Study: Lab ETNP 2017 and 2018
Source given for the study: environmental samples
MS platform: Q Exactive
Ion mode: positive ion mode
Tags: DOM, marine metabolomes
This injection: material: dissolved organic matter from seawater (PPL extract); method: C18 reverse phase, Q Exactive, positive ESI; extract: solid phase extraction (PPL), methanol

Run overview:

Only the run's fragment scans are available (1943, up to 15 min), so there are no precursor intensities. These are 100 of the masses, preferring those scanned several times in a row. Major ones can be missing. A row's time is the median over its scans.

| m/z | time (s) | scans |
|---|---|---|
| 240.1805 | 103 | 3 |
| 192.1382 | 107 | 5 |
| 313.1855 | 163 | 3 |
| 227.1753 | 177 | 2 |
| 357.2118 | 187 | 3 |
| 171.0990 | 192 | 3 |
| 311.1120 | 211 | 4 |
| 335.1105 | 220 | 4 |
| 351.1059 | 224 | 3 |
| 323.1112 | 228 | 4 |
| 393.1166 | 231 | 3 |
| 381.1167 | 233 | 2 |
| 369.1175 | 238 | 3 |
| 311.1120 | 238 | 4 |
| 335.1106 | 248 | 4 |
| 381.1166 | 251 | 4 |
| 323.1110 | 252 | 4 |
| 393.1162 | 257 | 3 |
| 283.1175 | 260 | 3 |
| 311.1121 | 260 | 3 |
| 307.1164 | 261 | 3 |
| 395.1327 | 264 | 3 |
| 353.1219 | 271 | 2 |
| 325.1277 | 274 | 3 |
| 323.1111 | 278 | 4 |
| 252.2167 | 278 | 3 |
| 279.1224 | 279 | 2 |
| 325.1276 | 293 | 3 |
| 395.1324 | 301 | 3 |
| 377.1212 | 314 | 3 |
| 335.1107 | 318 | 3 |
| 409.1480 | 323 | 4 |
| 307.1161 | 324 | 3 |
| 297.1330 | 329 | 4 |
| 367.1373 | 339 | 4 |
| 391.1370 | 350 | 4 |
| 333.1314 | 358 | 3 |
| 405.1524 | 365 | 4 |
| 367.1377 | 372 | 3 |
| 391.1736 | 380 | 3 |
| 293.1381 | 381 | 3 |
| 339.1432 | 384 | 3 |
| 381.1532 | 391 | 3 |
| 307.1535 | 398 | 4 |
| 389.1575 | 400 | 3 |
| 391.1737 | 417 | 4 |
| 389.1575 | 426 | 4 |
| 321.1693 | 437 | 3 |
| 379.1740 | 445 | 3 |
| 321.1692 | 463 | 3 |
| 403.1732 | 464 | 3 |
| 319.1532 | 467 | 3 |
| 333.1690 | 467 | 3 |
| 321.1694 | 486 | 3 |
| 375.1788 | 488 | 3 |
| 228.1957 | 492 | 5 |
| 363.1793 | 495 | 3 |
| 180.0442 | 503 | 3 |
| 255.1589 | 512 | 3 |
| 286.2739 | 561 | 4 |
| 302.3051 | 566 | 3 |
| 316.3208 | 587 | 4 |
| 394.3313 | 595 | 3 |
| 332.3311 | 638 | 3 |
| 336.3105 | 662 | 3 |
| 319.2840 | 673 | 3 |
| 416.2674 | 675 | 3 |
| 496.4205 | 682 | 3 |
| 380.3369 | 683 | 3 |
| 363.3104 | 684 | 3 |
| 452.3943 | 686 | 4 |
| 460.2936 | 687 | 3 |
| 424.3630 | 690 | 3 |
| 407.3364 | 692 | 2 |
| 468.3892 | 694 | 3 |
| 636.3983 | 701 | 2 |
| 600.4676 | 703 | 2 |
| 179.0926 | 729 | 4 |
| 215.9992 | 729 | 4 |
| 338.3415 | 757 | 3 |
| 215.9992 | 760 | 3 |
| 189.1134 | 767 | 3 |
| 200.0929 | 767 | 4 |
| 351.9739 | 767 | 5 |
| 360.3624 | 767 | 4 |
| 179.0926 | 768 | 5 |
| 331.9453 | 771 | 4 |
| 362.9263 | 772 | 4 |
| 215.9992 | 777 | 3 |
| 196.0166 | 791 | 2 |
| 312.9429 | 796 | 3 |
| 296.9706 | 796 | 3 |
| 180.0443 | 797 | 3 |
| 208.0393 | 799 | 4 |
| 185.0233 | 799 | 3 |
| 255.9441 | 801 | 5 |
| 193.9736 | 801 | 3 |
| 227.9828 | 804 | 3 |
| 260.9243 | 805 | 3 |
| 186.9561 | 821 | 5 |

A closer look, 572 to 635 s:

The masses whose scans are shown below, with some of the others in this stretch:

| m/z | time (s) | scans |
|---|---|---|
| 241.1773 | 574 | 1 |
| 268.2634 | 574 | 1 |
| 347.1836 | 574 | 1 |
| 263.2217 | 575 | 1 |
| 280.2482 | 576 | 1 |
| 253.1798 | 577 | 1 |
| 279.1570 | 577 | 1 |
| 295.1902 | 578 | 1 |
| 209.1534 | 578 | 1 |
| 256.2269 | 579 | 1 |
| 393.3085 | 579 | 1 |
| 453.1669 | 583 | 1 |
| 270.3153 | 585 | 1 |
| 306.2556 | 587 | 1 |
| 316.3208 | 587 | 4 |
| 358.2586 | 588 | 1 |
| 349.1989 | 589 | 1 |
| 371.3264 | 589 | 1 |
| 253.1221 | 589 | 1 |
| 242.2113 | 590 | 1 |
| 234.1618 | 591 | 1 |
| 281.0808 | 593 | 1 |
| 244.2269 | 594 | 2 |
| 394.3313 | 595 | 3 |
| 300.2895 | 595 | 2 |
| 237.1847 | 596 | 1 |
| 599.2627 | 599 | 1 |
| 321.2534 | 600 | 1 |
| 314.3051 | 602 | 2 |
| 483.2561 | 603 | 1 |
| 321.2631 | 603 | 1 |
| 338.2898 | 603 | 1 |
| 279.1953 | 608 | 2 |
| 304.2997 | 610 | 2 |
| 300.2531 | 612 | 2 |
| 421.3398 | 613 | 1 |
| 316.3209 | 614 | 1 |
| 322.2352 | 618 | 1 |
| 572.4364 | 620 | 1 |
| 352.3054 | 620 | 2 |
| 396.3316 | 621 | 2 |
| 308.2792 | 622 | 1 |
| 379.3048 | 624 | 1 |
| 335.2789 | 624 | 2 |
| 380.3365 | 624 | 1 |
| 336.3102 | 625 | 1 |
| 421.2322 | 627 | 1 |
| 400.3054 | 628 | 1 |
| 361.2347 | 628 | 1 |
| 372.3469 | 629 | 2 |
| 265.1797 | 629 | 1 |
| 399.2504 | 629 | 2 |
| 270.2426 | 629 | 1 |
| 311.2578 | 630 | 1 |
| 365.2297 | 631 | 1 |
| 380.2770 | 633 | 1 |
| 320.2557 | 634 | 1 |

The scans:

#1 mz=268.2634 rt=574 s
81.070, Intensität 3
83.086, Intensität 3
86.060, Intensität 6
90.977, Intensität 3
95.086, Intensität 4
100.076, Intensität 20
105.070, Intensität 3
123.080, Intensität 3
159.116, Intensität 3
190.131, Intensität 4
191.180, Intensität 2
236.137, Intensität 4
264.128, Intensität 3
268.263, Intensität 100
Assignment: Ion C17H34NO+, likely [M+H]+ of C17H33NO; structure open. Estimated probability 0.81.
Fragment ions:
  81.070 = C6H9+
  83.086 = C6H11+
  86.060 = C4H8NO+
  95.086 = C7H11+
  100.076 = C5H10NO+
  105.070 = C8H9+
  123.080 = C8H11O+
  191.180 = C14H23+
  268.263 = C17H34NO+ precursor

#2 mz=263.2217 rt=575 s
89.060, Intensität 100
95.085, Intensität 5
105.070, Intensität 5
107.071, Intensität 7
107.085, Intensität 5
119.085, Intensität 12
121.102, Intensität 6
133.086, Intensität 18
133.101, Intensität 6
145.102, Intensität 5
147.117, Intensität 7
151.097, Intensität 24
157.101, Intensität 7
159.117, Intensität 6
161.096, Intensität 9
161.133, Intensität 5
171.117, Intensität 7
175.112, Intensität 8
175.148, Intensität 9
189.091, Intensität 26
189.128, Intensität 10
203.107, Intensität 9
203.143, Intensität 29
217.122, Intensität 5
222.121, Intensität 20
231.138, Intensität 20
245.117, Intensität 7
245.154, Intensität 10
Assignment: Tentatively 2-[2-(2-octoxyethoxy)ethoxy]ethanol, CCCCCCCCOCCOCCOCCO or a related isomer (C14H30O4, [M+H]+). Estimated probability 0.50.
Chance of each structure for C14H30O4 [M+H]+:
  2-[2-(2-octoxyethoxy)ethoxy]ethanol, CCCCCCCCOCCOCCOCCO (0.20)
  other (0.80)
Fragment ions:
  95.085 = C7H11+
  105.070 = C8H9+
  107.071 = C4H11O3+
  107.085 = C8H11+
  119.085 = C9H11+
  121.102 = C9H13+
  133.101 = C10H13+
  147.117 = C11H15+
  151.097 = C6H15O4+
  161.133 = C12H17+
  175.148 = C13H19+

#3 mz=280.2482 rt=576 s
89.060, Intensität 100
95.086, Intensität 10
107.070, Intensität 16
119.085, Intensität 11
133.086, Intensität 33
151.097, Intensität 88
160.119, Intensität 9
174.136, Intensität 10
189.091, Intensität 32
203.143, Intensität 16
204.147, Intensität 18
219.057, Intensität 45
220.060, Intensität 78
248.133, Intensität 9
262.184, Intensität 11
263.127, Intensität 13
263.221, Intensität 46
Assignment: Appears at about the same time as scan 2, and together they fit one molecule, C14H30O4, as [M+H]+ there and [M+NH4]+ here. The ion is then C14H34NO4+.
Fragment ions:
  95.086 = C7H11+
  107.070 = C4H11O3+
  119.085 = C9H11+
  151.097 = C6H15O4+
  263.221 = C14H31O4+

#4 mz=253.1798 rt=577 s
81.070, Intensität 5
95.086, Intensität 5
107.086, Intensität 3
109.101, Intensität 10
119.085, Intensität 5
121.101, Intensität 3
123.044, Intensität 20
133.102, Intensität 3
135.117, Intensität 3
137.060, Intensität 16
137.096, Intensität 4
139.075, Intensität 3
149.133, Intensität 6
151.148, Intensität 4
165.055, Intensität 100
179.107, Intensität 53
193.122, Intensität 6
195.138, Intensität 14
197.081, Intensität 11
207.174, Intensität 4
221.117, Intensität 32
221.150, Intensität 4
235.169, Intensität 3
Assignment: Ion C15H25O3+, likely [M+H]+ of C15H24O3; structure open. Some main peaks are unassigned, so the spectrum may be mixed.

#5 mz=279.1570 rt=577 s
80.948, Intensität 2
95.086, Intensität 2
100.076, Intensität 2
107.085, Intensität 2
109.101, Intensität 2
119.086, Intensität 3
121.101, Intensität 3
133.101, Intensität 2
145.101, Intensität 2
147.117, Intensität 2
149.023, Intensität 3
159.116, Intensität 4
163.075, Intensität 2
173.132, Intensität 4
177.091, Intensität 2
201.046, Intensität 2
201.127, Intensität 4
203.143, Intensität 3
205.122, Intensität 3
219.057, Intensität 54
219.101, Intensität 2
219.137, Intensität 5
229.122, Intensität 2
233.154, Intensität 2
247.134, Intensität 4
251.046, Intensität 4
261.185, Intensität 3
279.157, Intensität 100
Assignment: Tentative composition C14H24NaO4+.

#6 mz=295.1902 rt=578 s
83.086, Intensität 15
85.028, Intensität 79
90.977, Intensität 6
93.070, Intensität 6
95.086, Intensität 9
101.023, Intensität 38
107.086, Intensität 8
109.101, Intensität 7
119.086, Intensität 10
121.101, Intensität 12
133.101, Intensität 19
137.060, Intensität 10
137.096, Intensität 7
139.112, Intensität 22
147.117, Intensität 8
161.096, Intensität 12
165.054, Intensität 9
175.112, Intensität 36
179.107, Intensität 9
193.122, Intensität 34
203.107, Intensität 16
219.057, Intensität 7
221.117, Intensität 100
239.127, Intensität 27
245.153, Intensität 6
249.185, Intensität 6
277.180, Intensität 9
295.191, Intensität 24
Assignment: Ion C17H27O4+, likely [M+H]+ of C17H26O4; structure open. Estimated probability 0.85.
Fragment ions:
  83.086 = C6H11+
  85.028 = C4H5O2+
  93.070 = C7H9+
  95.086 = C7H11+
  101.023 = C4H5O3+
  107.086 = C8H11+
  109.101 = C8H13+
  119.086 = C9H11+
  121.101 = C9H13+
  133.101 = C10H13+
  137.060 = C8H9O2+
  137.096 = C9H13O+
  139.112 = C9H15O+
  147.117 = C11H15+
  161.096 = C11H13O+
  165.054 = C9H9O3+
  175.112 = C12H15O+
  179.107 = C11H15O2+
  193.122 = C12H17O2+
  221.117 = C13H17O3+
  239.127 = C13H19O4+
  245.153 = C16H21O2+
  249.185 = C16H25O2+
  277.180 = C17H25O3+
  295.191 = C17H27O4+ precursor

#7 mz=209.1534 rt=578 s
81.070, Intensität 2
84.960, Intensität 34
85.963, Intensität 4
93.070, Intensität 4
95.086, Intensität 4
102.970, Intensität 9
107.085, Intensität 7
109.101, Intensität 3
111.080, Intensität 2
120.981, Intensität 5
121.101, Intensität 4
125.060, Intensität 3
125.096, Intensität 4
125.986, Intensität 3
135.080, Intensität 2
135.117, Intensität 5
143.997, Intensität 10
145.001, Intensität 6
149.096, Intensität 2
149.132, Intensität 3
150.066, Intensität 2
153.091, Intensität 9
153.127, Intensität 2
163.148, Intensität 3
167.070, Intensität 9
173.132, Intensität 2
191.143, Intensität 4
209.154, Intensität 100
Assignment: Composition C13H21O2+; not identified further. A better scan would help confirm this.

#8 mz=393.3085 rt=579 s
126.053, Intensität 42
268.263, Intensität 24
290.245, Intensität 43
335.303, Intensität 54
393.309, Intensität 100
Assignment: [M+Na]+ of C21H42N2O3; probably Myristamidopropyl betaine, CCCCCCCCCCCCCC(=O)NCCC[N+](C)(C)CC(=O)[O-] or a near isomer. Estimated probability 0.74. Class: Carboxylic acids and derivatives.
Fragment ions:
  126.053 = C4H9NNaO2+
  268.263 = C17H34NO+
  290.245 = C17H33NNaO+
  335.303 = C19H40N2NaO+
  393.309 = C21H42N2NaO3+ precursor

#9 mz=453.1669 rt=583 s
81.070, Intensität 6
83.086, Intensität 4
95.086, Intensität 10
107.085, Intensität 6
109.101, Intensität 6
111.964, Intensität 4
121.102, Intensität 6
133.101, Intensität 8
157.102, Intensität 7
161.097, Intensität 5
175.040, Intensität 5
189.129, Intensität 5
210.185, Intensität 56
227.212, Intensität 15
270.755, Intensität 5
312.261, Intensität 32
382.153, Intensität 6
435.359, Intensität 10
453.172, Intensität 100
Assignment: Small ions: 133.101 C10H13+, 109.101 C8H13+, 107.085 C8H11+, 95.086 C7H11+, 83.086 C6H11+. Formula: undetermined. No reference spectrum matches.

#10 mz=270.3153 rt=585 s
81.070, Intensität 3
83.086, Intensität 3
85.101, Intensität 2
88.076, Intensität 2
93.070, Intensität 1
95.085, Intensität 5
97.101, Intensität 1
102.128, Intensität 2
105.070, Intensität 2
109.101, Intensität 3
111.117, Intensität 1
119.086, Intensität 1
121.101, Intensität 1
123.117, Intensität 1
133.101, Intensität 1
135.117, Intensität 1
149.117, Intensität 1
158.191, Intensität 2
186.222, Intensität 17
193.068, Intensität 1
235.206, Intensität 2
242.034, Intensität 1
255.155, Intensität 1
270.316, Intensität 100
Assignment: Composition C18H40N+; not identified further. Estimated probability 1.00.
Fragment ions:
  83.086 = C6H11+
  85.101 = C6H13+
  97.101 = C7H13+
  102.128 = C6H16N+
  111.117 = C8H15+
  158.191 = C10H24N+
  186.222 = C12H28N+
  270.316 = C18H40N+ precursor

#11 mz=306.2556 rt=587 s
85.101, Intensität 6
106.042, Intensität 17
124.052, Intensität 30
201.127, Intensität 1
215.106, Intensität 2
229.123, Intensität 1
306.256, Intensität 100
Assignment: Small ions: 85.101 C6H13+. Formula candidates: C17H37ClNO+, score 0.16. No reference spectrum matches.

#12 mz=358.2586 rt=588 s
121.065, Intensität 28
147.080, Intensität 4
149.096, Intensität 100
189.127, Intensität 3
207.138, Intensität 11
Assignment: Composition C19H36NO5+; not identified further. A better scan would help confirm this. Estimated probability 0.97.
Fragment ions:
  121.065 = C8H9O+
  149.096 = C10H13O+

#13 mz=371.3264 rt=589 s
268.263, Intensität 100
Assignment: Composition C21H43N2O3+; not identified further. Estimated probability 1.00.
Fragment ions:
  268.263 = C17H34NO+

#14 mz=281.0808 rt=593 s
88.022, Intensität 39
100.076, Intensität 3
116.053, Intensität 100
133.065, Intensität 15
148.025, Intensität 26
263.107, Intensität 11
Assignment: Ion C10H21N2OS3+, likely [M+H]+ of C10H20N2OS3; structure open. Estimated probability 0.95.
Chance of each structure for C10H20N2OS3 [M+H]+:
  S-(diethylcarbamothioylsulfanyl) N,N-diethylcarbamothioate, CCN(CC)C(=O)SSC(=S)N(CC)CC (0.27)
  other (0.73)
Fragment ions:
  88.022 = C3H6NS+
  116.053 = C5H10NS+
  133.065 = C9H9O+
  148.025 = C5H10NS2+

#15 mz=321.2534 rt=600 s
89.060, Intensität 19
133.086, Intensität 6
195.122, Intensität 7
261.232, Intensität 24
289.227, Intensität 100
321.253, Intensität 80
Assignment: Ion C19H33N2O2+, likely [M+H]+ of C19H32N2O2; structure open. Estimated probability 0.94.
Fragment ions:
  261.232 = C17H29N2+
  289.227 = C18H29N2O+
  321.253 = C19H33N2O2+ precursor

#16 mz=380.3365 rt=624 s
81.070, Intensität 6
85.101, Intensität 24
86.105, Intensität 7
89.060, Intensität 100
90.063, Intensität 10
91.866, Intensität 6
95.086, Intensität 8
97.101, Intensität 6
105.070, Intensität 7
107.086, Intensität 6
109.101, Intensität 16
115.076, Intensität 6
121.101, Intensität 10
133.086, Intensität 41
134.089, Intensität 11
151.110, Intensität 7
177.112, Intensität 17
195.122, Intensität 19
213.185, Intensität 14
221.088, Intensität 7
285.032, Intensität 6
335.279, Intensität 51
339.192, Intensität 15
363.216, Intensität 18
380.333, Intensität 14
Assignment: [M+NH4]+ of C20H42O5; probably 3,6,9,12-Tetraoxatetracosan-1-ol, CCCCCCCCCCCCOCCOCCOCCOCCO or a near isomer. Estimated probability 0.87.
Chance of each structure for C20H42O5 [M+NH4]+:
  3,6,9,12-Tetraoxatetracosan-1-ol, CCCCCCCCCCCCOCCOCCOCCOCCO (0.27)
  other (0.73)
Fragment ions:
  81.070 = C6H9+
  85.101 = C6H13+
  95.086 = C7H11+
  97.101 = C7H13+
  105.070 = C8H9+
  107.086 = C8H11+
  109.101 = C8H13+
  115.076 = C6H11O2+
  121.101 = C9H13+
  195.122 = C8H19O5+
  335.279 = C18H39O5+
  380.333 = C20H46NO5+ precursor

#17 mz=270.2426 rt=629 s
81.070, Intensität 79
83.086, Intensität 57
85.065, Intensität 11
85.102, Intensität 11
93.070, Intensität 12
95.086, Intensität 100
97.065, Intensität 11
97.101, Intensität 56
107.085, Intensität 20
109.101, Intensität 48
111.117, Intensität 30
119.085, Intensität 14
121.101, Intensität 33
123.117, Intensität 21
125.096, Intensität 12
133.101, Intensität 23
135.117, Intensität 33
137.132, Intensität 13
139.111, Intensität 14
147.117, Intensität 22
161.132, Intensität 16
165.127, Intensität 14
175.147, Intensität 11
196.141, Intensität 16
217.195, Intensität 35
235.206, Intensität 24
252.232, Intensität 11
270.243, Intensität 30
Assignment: Composition C16H32NO2+; not identified further. Estimated probability 0.99.
Fragment ions:
  81.070 = C6H9+
  83.086 = C6H11+
  85.065 = C5H9O+
  85.102 = C6H13+
  93.070 = C7H9+
  95.086 = C7H11+
  97.065 = C6H9O+
  97.101 = C7H13+
  107.085 = C8H11+
  109.101 = C8H13+
  111.117 = C8H15+
  119.085 = C9H11+
  121.101 = C9H13+
  123.117 = C9H15+
  125.096 = C8H13O+
  133.101 = C10H13+
  135.117 = C10H15+
  137.132 = C10H17+
  139.111 = C9H15O+
  147.117 = C11H15+
  175.147 = C13H19+
  217.195 = C16H25+
  235.206 = C16H27O+
  252.232 = C16H30NO+
  270.243 = C16H32NO2+ precursor

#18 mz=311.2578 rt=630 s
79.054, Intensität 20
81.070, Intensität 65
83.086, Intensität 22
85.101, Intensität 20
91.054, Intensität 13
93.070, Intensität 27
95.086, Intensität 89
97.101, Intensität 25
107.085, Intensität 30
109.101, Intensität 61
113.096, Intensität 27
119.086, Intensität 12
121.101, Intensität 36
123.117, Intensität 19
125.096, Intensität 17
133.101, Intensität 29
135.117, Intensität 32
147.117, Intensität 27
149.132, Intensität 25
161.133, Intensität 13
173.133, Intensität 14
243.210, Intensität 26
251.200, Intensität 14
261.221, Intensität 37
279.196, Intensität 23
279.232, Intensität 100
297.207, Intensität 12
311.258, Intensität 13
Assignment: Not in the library, but it fragments like FA 18:2;O offset by +14.0157 = +CH2. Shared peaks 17, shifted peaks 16. That gives C19H34O3 ([M+H]+). The link is tentative.
Fragment ions:
  79.054 = C6H7+
  81.070 = C6H9+
  83.086 = C6H11+
  85.101 = C6H13+
  91.054 = C7H7+
  93.070 = C7H9+
  95.086 = C7H11+
  97.101 = C7H13+
  107.085 = C8H11+
  109.101 = C8H13+
  113.096 = C7H13O+
  119.086 = C9H11+
  121.101 = C9H13+
  123.117 = C9H15+
  125.096 = C8H13O+
  133.101 = C10H13+
  135.117 = C10H15+
  147.117 = C11H15+
  149.132 = C11H17+
  161.133 = C12H17+
  243.210 = C18H27+
  261.221 = C18H29O+
  279.232 = C18H31O2+
  311.258 = C19H35O3+ precursor

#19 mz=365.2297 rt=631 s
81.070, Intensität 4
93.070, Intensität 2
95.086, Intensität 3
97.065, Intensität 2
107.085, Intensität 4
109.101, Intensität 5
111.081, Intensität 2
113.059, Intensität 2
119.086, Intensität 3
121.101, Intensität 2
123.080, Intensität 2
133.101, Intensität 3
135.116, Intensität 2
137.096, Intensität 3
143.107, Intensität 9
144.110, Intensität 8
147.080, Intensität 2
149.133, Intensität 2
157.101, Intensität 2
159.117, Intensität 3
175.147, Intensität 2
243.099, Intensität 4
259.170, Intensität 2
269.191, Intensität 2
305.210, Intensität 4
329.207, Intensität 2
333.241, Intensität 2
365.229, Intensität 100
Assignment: Composition C19H34NaO5+; not identified further. Another ion of the same compound would help confirm this. Estimated probability 0.90.
Fragment ions:
  81.070 = C6H9+
  93.070 = C7H9+
  95.086 = C7H11+
  97.065 = C6H9O+
  107.085 = C8H11+
  109.101 = C8H13+
  111.081 = C7H11O+
  113.059 = C6H9O2+
  119.086 = C9H11+
  121.101 = C9H13+
  123.080 = C8H11O+
  133.101 = C10H13+
  135.116 = C10H15+
  137.096 = C9H13O+
  143.107 = C8H15O2+
  147.080 = C10H11O+
  149.133 = C11H17+
  157.101 = C12H13+
  159.117 = C12H15+
  175.147 = C13H19+
  259.170 = C17H23O2+
  269.191 = C19H25O+
  305.210 = C19H29O3+
  365.229 = C19H34NaO5+ precursor

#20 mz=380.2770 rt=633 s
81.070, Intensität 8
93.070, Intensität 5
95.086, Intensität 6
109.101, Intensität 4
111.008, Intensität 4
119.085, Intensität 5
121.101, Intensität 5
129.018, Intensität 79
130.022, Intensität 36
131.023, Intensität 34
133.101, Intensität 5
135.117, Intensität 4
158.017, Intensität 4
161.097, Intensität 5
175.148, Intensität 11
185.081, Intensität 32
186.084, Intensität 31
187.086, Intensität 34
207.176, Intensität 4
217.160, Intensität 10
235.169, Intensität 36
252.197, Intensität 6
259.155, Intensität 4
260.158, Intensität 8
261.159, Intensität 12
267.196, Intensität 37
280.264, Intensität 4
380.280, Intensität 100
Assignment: Small ions: 135.117 C10H15+, 133.101 C10H13+, 129.018 C5H5O4+, 121.101 C9H13+, 119.085 C9H11+, 111.008 C5H3O3+, 109.101 C8H13+, 95.086 C7H11+, 93.070 C7H9+, 81.070 C6H9+. Formula: undetermined. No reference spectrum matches.

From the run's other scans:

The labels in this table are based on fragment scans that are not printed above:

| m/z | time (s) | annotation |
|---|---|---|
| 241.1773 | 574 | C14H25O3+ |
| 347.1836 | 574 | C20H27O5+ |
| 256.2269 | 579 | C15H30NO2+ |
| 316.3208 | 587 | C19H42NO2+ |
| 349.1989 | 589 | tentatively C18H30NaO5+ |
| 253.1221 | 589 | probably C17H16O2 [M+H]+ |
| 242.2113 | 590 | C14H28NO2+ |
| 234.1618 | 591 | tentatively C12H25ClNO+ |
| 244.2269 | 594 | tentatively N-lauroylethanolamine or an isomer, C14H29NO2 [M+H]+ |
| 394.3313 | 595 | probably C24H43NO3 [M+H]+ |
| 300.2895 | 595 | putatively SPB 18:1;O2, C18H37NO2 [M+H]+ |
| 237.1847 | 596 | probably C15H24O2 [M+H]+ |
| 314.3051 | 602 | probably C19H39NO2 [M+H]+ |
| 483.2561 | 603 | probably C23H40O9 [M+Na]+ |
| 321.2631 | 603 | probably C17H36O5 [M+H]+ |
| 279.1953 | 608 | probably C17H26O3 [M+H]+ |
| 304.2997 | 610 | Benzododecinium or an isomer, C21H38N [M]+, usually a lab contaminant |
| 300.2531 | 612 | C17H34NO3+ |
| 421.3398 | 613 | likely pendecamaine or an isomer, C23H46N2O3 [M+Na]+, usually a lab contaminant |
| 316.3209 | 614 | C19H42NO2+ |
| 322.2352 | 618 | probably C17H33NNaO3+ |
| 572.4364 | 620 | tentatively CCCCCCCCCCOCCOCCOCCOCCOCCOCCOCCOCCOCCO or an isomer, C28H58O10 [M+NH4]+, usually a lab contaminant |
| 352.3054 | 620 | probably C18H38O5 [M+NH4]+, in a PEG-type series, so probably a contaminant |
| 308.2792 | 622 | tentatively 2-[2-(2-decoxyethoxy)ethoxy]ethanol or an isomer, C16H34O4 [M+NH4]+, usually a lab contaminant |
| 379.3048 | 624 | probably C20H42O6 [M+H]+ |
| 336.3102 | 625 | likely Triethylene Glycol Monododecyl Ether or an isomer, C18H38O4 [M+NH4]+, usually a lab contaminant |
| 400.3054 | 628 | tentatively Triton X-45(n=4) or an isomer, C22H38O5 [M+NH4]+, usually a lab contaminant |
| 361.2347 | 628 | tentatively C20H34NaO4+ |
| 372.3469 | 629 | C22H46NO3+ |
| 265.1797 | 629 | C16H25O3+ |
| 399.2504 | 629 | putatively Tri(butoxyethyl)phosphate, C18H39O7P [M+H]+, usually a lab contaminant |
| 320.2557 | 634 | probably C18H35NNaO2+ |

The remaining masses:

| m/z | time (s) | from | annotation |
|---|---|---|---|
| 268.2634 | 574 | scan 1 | probably C17H33NO [M+H]+ |
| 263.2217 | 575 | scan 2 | tentatively 2-[2-(2-octoxyethoxy)ethoxy]ethanol or an isomer, C14H30O4 [M+H]+, usually a lab contaminant |
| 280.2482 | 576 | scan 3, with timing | probably [M+NH4]+ of the molecule that gives 263.2217 (tentatively 2-[2-(2-octoxyethoxy)ethoxy]ethanol or an isomer), usually a lab contaminant |
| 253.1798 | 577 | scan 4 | probably C15H24O3 [M+H]+ (the spectrum may be mixed) |
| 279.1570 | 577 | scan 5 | tentatively C14H24NaO4+ |
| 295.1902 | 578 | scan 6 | probably C17H26O4 [M+H]+ |
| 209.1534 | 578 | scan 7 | probably C13H21O2+ |
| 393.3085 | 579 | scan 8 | likely Myristamidopropyl betaine or an isomer, C21H42N2O3 [M+Na]+, usually a lab contaminant |
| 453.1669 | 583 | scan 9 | unassigned |
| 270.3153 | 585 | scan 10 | C18H40N+ |
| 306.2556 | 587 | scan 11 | unassigned |
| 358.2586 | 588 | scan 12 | probably C19H36NO5+ |
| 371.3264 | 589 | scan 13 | C21H43N2O3+ |
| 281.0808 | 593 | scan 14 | probably C10H20N2OS3 [M+H]+ |
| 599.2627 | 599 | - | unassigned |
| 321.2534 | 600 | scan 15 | probably C19H32N2O2 [M+H]+ |
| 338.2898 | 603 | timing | probably [M+NH4]+ of the molecule that gives 321.2631 (C17H36O5) |
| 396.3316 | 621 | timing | probably [M+NH4]+ of the molecule that gives 379.3048 (C20H42O6) |
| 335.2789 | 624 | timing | probably [M+H]+ of the molecule that gives 352.3054 (C18H38O5), in a PEG-type series, so probably a contaminant |
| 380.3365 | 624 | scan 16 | likely 3,6,9,12-Tetraoxatetracosan-1-ol or an isomer, C20H42O5 [M+NH4]+, usually a lab contaminant |
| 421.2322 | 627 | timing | probably [M+Na]+ of the molecule that gives 399.2504 (putatively Tri(butoxyethyl)phosphate), usually a lab contaminant |
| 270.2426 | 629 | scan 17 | C16H32NO2+ |
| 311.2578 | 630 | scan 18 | probably C19H34O3 [M+H]+ |
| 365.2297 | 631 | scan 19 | probably C19H34NaO5+ |
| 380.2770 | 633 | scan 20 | unassigned |

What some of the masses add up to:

- At 575 s, 2 masses probably come from one molecule, tentatively 2-[2-(2-octoxyethoxy)ethoxy]ethanol or an isomer (C14H30O4), usually a lab contaminant: 263.2217 [M+H]+ and 280.2482 [M+NH4]+.
- At 603 s, 2 masses probably come from one molecule, C17H36O5: 321.2631 [M+H]+ and 338.2898 [M+NH4]+.
- At 620 s, 2 masses probably come from one molecule, C18H38O5, in a PEG-type series, so probably a contaminant: 352.3054 [M+NH4]+ and 335.2789 [M+H]+.
- At 624 s, 2 masses probably come from one molecule, C20H42O6: 379.3048 [M+H]+ and 396.3316 [M+NH4]+.
- At 629 s, 2 masses probably come from one molecule, putatively Tri(butoxyethyl)phosphate (C18H39O7P), usually a lab contaminant: 399.2504 [M+H]+ and 421.2322 [M+Na]+.